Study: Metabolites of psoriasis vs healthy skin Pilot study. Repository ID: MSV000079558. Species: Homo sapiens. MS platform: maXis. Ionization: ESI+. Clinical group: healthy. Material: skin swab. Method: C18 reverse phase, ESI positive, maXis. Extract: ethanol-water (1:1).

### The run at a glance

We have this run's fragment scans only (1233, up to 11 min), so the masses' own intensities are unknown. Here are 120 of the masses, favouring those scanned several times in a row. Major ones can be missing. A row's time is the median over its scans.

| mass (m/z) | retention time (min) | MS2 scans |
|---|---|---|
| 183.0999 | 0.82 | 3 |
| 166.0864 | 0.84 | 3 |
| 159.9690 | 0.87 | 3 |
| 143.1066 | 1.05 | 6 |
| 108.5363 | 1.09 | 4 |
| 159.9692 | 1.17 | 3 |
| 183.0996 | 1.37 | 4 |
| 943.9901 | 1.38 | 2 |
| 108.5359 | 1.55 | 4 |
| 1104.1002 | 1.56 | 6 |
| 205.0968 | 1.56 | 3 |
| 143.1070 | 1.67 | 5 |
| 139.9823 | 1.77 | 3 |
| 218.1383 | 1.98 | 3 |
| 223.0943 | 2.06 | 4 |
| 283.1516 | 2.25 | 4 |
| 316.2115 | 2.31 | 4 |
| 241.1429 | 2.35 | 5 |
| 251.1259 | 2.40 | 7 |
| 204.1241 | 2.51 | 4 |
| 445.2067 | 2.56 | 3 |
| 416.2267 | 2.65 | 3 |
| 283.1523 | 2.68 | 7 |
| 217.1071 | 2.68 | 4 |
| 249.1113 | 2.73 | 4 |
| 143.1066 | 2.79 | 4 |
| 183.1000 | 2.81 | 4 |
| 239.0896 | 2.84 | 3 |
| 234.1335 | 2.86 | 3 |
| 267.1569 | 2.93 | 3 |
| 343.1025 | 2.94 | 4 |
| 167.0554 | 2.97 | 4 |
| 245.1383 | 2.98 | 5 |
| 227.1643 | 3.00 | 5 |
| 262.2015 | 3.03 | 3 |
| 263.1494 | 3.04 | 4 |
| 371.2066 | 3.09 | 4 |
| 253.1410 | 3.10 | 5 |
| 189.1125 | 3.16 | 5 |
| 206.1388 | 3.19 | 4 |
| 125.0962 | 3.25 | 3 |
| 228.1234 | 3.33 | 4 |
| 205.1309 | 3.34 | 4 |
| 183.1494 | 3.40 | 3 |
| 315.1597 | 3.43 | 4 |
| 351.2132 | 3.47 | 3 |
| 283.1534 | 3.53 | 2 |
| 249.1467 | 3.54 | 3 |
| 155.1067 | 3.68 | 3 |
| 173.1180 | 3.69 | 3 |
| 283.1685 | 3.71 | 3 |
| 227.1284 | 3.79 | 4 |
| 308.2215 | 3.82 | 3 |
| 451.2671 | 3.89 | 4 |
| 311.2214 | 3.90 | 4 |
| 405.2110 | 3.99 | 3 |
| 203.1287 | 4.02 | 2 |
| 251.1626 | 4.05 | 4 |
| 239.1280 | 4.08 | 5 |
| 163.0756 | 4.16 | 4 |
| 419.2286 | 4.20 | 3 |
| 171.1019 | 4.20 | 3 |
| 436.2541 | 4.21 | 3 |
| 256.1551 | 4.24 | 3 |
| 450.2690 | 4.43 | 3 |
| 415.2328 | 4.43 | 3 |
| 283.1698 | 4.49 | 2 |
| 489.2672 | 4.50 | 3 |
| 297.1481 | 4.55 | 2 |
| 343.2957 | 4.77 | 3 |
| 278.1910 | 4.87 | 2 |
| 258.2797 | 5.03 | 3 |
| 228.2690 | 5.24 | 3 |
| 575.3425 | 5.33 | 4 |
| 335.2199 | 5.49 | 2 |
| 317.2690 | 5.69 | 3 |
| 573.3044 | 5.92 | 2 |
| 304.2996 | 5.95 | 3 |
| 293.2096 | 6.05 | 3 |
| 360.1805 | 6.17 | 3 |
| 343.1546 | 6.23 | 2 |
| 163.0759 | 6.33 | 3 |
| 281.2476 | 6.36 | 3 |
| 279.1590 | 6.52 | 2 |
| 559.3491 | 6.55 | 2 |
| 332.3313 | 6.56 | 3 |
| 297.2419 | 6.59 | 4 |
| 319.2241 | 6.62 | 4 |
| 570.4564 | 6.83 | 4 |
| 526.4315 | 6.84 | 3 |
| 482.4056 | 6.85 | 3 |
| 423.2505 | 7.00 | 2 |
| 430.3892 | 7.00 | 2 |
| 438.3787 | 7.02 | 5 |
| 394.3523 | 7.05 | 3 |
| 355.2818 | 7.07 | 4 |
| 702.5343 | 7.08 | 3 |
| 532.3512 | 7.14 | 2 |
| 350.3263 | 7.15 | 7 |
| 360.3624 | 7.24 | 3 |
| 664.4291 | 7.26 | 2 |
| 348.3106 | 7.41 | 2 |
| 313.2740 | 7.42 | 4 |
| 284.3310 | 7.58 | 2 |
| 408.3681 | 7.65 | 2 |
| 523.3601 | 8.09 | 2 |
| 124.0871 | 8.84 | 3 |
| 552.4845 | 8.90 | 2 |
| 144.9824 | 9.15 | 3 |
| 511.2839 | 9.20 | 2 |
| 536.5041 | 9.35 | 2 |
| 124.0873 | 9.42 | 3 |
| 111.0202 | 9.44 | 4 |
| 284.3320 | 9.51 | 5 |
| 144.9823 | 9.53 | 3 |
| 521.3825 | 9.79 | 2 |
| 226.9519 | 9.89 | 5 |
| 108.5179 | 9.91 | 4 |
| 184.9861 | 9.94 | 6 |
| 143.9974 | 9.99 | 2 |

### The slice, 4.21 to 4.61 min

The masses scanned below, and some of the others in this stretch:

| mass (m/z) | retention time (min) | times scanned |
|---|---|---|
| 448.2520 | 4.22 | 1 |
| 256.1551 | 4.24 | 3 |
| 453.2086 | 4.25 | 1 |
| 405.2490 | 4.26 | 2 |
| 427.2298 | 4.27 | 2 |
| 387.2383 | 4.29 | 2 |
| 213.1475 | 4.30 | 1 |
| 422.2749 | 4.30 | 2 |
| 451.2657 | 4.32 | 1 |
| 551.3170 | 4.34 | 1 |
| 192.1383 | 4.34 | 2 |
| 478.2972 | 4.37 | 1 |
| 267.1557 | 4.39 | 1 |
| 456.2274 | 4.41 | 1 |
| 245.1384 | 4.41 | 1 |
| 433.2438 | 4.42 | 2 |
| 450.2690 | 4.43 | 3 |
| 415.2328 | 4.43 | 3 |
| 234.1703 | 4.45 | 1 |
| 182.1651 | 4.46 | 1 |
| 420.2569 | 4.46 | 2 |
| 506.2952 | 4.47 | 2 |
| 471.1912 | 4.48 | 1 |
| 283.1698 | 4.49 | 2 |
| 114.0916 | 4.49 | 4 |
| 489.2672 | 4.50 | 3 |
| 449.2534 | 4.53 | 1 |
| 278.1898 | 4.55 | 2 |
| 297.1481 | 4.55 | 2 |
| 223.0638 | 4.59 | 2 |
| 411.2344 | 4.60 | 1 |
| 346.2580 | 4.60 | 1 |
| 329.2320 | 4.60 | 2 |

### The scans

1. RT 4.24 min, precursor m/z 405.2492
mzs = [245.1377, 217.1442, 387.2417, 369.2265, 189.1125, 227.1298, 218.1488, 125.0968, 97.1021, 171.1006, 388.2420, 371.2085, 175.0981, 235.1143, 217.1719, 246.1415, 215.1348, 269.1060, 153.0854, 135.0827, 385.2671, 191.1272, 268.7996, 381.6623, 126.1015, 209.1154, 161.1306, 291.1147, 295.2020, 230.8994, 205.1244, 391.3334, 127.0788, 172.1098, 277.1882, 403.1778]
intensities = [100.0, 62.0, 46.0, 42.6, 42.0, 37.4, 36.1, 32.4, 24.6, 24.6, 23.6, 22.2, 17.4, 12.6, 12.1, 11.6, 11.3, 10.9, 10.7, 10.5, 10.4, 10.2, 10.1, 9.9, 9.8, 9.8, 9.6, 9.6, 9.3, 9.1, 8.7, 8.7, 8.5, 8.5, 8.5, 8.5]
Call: Tentative composition C20H37O8+.
Peaks: 369.2265: C20H33O6+ loss of 2 H2O | 245.1377: C12H21O5+ loss of C8H16O3 | 217.1442: C11H21O4+ loss of C9H16O4 | 191.1272: C9H19O4+ | 189.1125: C9H17O4+ | 171.1006: C9H15O3+ | 125.0968: C8H13O+ | 97.1021: C7H13+

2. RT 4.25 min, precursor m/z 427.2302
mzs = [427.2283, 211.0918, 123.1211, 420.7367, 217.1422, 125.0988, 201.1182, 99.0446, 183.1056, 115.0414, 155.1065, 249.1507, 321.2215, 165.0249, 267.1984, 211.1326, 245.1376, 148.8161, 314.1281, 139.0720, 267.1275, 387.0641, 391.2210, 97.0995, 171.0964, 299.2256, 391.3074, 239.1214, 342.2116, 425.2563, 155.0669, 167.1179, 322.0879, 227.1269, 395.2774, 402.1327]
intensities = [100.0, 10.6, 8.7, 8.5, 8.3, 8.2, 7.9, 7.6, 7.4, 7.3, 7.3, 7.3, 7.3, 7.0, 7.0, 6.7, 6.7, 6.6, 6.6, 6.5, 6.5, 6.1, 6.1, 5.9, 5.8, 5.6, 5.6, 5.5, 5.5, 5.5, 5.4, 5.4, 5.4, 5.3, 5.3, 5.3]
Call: Ion formula C20H36NaO8+; adduct and structure open. This ion alone may not settle the call.

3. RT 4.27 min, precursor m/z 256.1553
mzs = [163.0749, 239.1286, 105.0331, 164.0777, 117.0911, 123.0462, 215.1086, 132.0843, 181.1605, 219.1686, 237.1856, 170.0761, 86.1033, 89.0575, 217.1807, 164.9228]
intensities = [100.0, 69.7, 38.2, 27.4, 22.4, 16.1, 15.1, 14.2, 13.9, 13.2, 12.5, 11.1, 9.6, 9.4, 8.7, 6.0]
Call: Ion formula C13H22NO4+; adduct and structure open. A better scan would help confirm this.
Peaks: 239.1286: C13H19O4+ loss of NH3 | 163.0749: C10H11O2+ | 117.0911: C6H13O2+ loss of C7H9NO2 | 105.0331: C7H5O+
Structure candidates for C13H18O4 [M+NH4]+, most likely first: 1-(2-hydroxypropoxy)propan-2-yl benzoate, CC(O)COCC(C)OC(=O)c1ccccc1, p=0.16 | not listed, p=0.84

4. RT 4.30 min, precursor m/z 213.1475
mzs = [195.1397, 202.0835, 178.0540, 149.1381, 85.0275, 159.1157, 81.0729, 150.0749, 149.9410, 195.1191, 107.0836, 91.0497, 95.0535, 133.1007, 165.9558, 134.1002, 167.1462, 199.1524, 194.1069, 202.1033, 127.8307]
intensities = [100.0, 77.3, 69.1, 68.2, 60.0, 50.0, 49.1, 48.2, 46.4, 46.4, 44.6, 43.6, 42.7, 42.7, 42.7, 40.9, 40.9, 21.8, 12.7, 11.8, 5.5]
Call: Losses from the precursor: 3 H2O to 159.1157. No confident formula. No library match.

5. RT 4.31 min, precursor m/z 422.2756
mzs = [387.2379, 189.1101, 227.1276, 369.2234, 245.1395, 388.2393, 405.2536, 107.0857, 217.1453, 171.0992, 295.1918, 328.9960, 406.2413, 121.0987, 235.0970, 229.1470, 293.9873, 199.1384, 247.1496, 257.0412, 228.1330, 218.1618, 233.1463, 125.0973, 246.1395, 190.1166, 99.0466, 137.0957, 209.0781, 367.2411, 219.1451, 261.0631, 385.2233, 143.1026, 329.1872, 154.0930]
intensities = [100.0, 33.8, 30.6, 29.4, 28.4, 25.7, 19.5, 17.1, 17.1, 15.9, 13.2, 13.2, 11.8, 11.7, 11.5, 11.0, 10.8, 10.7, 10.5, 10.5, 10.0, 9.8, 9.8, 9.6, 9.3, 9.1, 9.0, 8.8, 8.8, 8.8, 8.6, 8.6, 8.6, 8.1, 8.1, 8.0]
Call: Ion formula C20H40NO8+; adduct and structure open. A better scan would help confirm this.

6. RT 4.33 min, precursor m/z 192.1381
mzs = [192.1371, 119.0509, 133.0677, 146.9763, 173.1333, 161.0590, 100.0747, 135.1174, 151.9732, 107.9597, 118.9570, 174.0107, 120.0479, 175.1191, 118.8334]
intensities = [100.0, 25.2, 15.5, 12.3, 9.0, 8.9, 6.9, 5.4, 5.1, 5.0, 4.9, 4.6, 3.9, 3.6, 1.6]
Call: Tentative composition C12H18NO+.

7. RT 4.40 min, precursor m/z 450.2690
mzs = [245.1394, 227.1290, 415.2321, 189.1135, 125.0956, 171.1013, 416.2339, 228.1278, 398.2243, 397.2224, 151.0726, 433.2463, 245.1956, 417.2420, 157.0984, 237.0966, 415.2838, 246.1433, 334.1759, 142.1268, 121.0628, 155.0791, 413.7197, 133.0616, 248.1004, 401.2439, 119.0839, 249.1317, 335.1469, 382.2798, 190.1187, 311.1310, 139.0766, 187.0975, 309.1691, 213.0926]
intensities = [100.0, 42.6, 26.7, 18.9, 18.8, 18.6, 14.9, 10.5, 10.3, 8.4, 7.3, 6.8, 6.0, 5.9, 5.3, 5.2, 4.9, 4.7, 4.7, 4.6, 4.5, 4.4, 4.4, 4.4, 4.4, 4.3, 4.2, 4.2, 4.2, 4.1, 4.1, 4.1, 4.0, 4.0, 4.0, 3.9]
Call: Ion formula C21H40NO9+; adduct and structure open. A better scan would help confirm this.

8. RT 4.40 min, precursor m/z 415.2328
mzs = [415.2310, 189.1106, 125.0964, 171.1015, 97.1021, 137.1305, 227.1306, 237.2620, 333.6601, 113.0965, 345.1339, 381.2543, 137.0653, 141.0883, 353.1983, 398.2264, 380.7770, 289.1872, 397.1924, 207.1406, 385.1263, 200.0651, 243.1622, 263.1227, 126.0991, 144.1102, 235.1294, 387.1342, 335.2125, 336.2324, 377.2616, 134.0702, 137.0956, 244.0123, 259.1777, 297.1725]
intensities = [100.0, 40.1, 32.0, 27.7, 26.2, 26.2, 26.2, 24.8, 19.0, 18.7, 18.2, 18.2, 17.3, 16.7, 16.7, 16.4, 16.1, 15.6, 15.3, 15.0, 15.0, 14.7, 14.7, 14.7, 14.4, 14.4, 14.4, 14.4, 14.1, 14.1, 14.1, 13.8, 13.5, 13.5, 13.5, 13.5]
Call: Ion formula C21H35O8+; adduct and structure open. This ion alone may not settle the call. Some main peaks are unassigned, so the spectrum may be mixed.

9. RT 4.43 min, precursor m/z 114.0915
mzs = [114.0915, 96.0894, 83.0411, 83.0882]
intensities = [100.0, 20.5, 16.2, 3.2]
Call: Ion formula C6H12NO+; adduct and structure open.

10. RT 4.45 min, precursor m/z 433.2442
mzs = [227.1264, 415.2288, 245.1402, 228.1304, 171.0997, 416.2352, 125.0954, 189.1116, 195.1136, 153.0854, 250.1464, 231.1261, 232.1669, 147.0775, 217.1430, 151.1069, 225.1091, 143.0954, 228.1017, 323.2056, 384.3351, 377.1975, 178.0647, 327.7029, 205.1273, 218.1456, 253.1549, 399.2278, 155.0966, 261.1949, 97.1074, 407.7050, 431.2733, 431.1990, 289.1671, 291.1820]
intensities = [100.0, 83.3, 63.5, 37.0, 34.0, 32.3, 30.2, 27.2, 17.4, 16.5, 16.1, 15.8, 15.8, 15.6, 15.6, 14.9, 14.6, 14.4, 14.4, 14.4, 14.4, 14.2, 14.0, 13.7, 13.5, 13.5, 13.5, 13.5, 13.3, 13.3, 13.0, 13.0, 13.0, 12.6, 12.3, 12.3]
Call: Ion formula C21H37O9+; adduct and structure open. A better scan would help confirm this. Some main peaks are unassigned, so the spectrum may be mixed.

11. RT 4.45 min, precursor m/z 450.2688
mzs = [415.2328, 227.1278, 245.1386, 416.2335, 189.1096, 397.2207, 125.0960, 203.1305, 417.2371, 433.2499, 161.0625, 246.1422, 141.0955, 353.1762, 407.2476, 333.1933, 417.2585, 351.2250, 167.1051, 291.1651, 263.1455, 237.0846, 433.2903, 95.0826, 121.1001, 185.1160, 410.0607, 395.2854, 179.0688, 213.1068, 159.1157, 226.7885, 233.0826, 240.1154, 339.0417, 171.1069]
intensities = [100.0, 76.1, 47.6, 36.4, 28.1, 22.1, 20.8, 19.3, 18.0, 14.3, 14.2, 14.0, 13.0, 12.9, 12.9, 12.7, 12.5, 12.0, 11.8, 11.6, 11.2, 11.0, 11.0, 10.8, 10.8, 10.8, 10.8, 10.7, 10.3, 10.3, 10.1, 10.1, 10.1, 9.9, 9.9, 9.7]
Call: Ion formula C21H40NO9+; adduct and structure open. A better scan would help confirm this.

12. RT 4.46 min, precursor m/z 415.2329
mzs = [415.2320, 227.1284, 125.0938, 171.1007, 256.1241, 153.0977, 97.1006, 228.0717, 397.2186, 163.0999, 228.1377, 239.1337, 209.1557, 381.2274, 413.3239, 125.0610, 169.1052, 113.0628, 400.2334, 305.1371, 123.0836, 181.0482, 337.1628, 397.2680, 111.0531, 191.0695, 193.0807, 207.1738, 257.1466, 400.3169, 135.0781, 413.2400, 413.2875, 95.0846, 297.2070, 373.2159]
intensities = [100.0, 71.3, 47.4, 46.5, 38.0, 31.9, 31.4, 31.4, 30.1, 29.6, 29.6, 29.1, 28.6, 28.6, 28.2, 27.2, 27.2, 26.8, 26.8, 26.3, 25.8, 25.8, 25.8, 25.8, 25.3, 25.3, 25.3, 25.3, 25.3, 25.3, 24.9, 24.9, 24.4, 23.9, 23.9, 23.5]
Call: Tentative composition C21H35O8+. Some main peaks are unassigned, so the spectrum may be mixed.

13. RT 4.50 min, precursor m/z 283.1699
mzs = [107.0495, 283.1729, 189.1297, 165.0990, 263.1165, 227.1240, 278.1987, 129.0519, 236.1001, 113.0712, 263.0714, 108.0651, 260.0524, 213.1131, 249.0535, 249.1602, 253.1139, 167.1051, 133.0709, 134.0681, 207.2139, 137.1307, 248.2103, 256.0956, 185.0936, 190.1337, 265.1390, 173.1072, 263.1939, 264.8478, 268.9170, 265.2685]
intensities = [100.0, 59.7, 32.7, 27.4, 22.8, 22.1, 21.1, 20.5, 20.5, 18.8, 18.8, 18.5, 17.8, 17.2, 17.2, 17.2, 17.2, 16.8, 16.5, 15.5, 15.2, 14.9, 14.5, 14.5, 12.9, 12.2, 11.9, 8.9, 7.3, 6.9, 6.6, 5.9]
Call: Low-mass fragments fit 108.0651 C3H10NO3+, 107.0495 C7H7O+. No confident formula. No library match.

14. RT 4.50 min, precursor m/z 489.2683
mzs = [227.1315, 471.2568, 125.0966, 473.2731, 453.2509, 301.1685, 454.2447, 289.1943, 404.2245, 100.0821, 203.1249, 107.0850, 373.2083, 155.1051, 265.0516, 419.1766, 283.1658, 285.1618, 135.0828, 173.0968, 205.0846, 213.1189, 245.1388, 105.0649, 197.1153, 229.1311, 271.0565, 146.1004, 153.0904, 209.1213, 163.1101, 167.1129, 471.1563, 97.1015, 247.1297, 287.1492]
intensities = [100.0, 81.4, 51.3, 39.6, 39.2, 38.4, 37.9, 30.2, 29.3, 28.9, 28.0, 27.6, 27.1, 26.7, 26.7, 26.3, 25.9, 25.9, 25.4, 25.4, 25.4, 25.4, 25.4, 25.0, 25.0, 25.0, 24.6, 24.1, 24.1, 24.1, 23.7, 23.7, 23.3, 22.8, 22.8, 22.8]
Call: Losses from the precursor: H2O to 471.2568. Low-mass fragments fit 125.0966 C8H13O+, 107.0850 C8H11+, 97.1015 C7H13+. No confident formula. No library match.

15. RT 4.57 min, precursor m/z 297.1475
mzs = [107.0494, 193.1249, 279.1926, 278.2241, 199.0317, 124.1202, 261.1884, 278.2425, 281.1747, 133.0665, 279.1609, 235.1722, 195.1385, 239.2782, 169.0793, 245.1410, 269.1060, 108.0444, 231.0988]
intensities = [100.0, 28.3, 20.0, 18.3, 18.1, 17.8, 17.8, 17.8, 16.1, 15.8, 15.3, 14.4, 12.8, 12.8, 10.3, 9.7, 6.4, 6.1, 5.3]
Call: Ion formula C19H21O3+; adduct and structure open. A better scan would help confirm this. Some main peaks are unassigned, so the spectrum may be mixed.

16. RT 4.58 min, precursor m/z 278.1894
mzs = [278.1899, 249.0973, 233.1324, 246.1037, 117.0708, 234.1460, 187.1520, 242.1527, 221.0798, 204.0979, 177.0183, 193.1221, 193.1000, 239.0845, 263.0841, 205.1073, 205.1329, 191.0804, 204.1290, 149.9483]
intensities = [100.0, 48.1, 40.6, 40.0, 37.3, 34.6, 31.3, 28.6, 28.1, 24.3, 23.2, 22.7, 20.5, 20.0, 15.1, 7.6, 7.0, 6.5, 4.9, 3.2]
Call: Tentative composition C20H24N+. A better scan would help confirm this. Some main peaks are unassigned, so the spectrum may be mixed.

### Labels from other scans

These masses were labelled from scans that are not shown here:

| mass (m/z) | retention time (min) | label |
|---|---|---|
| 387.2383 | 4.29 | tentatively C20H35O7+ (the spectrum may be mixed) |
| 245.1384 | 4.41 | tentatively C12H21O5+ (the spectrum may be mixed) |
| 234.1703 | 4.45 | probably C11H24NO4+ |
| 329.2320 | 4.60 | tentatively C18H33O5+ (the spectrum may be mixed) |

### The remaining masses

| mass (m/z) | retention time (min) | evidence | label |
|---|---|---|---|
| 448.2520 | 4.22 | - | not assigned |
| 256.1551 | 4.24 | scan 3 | probably C13H22NO4+ |
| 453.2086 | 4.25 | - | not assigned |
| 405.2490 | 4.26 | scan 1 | tentatively C20H37O8+ |
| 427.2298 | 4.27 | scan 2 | probably C20H36NaO8+ |
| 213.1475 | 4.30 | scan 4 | not assigned |
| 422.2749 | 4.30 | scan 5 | probably C20H40NO8+ |
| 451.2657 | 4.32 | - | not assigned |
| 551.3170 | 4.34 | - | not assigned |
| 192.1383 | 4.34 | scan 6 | tentatively C12H18NO+ |
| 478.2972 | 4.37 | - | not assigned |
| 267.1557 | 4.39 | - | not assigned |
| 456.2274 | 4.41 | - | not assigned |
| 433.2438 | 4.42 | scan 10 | probably C21H37O9+ (the spectrum may be mixed) |
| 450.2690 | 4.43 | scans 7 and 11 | probably C21H40NO9+ |
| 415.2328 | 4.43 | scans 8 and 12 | probably C21H35O8+ (the spectrum may be mixed) |
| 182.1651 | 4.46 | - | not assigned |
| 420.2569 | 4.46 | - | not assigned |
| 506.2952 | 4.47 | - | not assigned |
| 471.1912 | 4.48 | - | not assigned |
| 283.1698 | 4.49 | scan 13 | not assigned |
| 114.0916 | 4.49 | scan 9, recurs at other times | probably C6H12NO+ (perhaps background, or a peak's tail) |
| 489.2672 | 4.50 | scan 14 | not assigned |
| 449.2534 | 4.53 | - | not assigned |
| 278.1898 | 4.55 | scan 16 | tentatively C20H24N+ (the spectrum may be mixed) |
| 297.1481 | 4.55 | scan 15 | probably C19H21O3+ (the spectrum may be mixed) |
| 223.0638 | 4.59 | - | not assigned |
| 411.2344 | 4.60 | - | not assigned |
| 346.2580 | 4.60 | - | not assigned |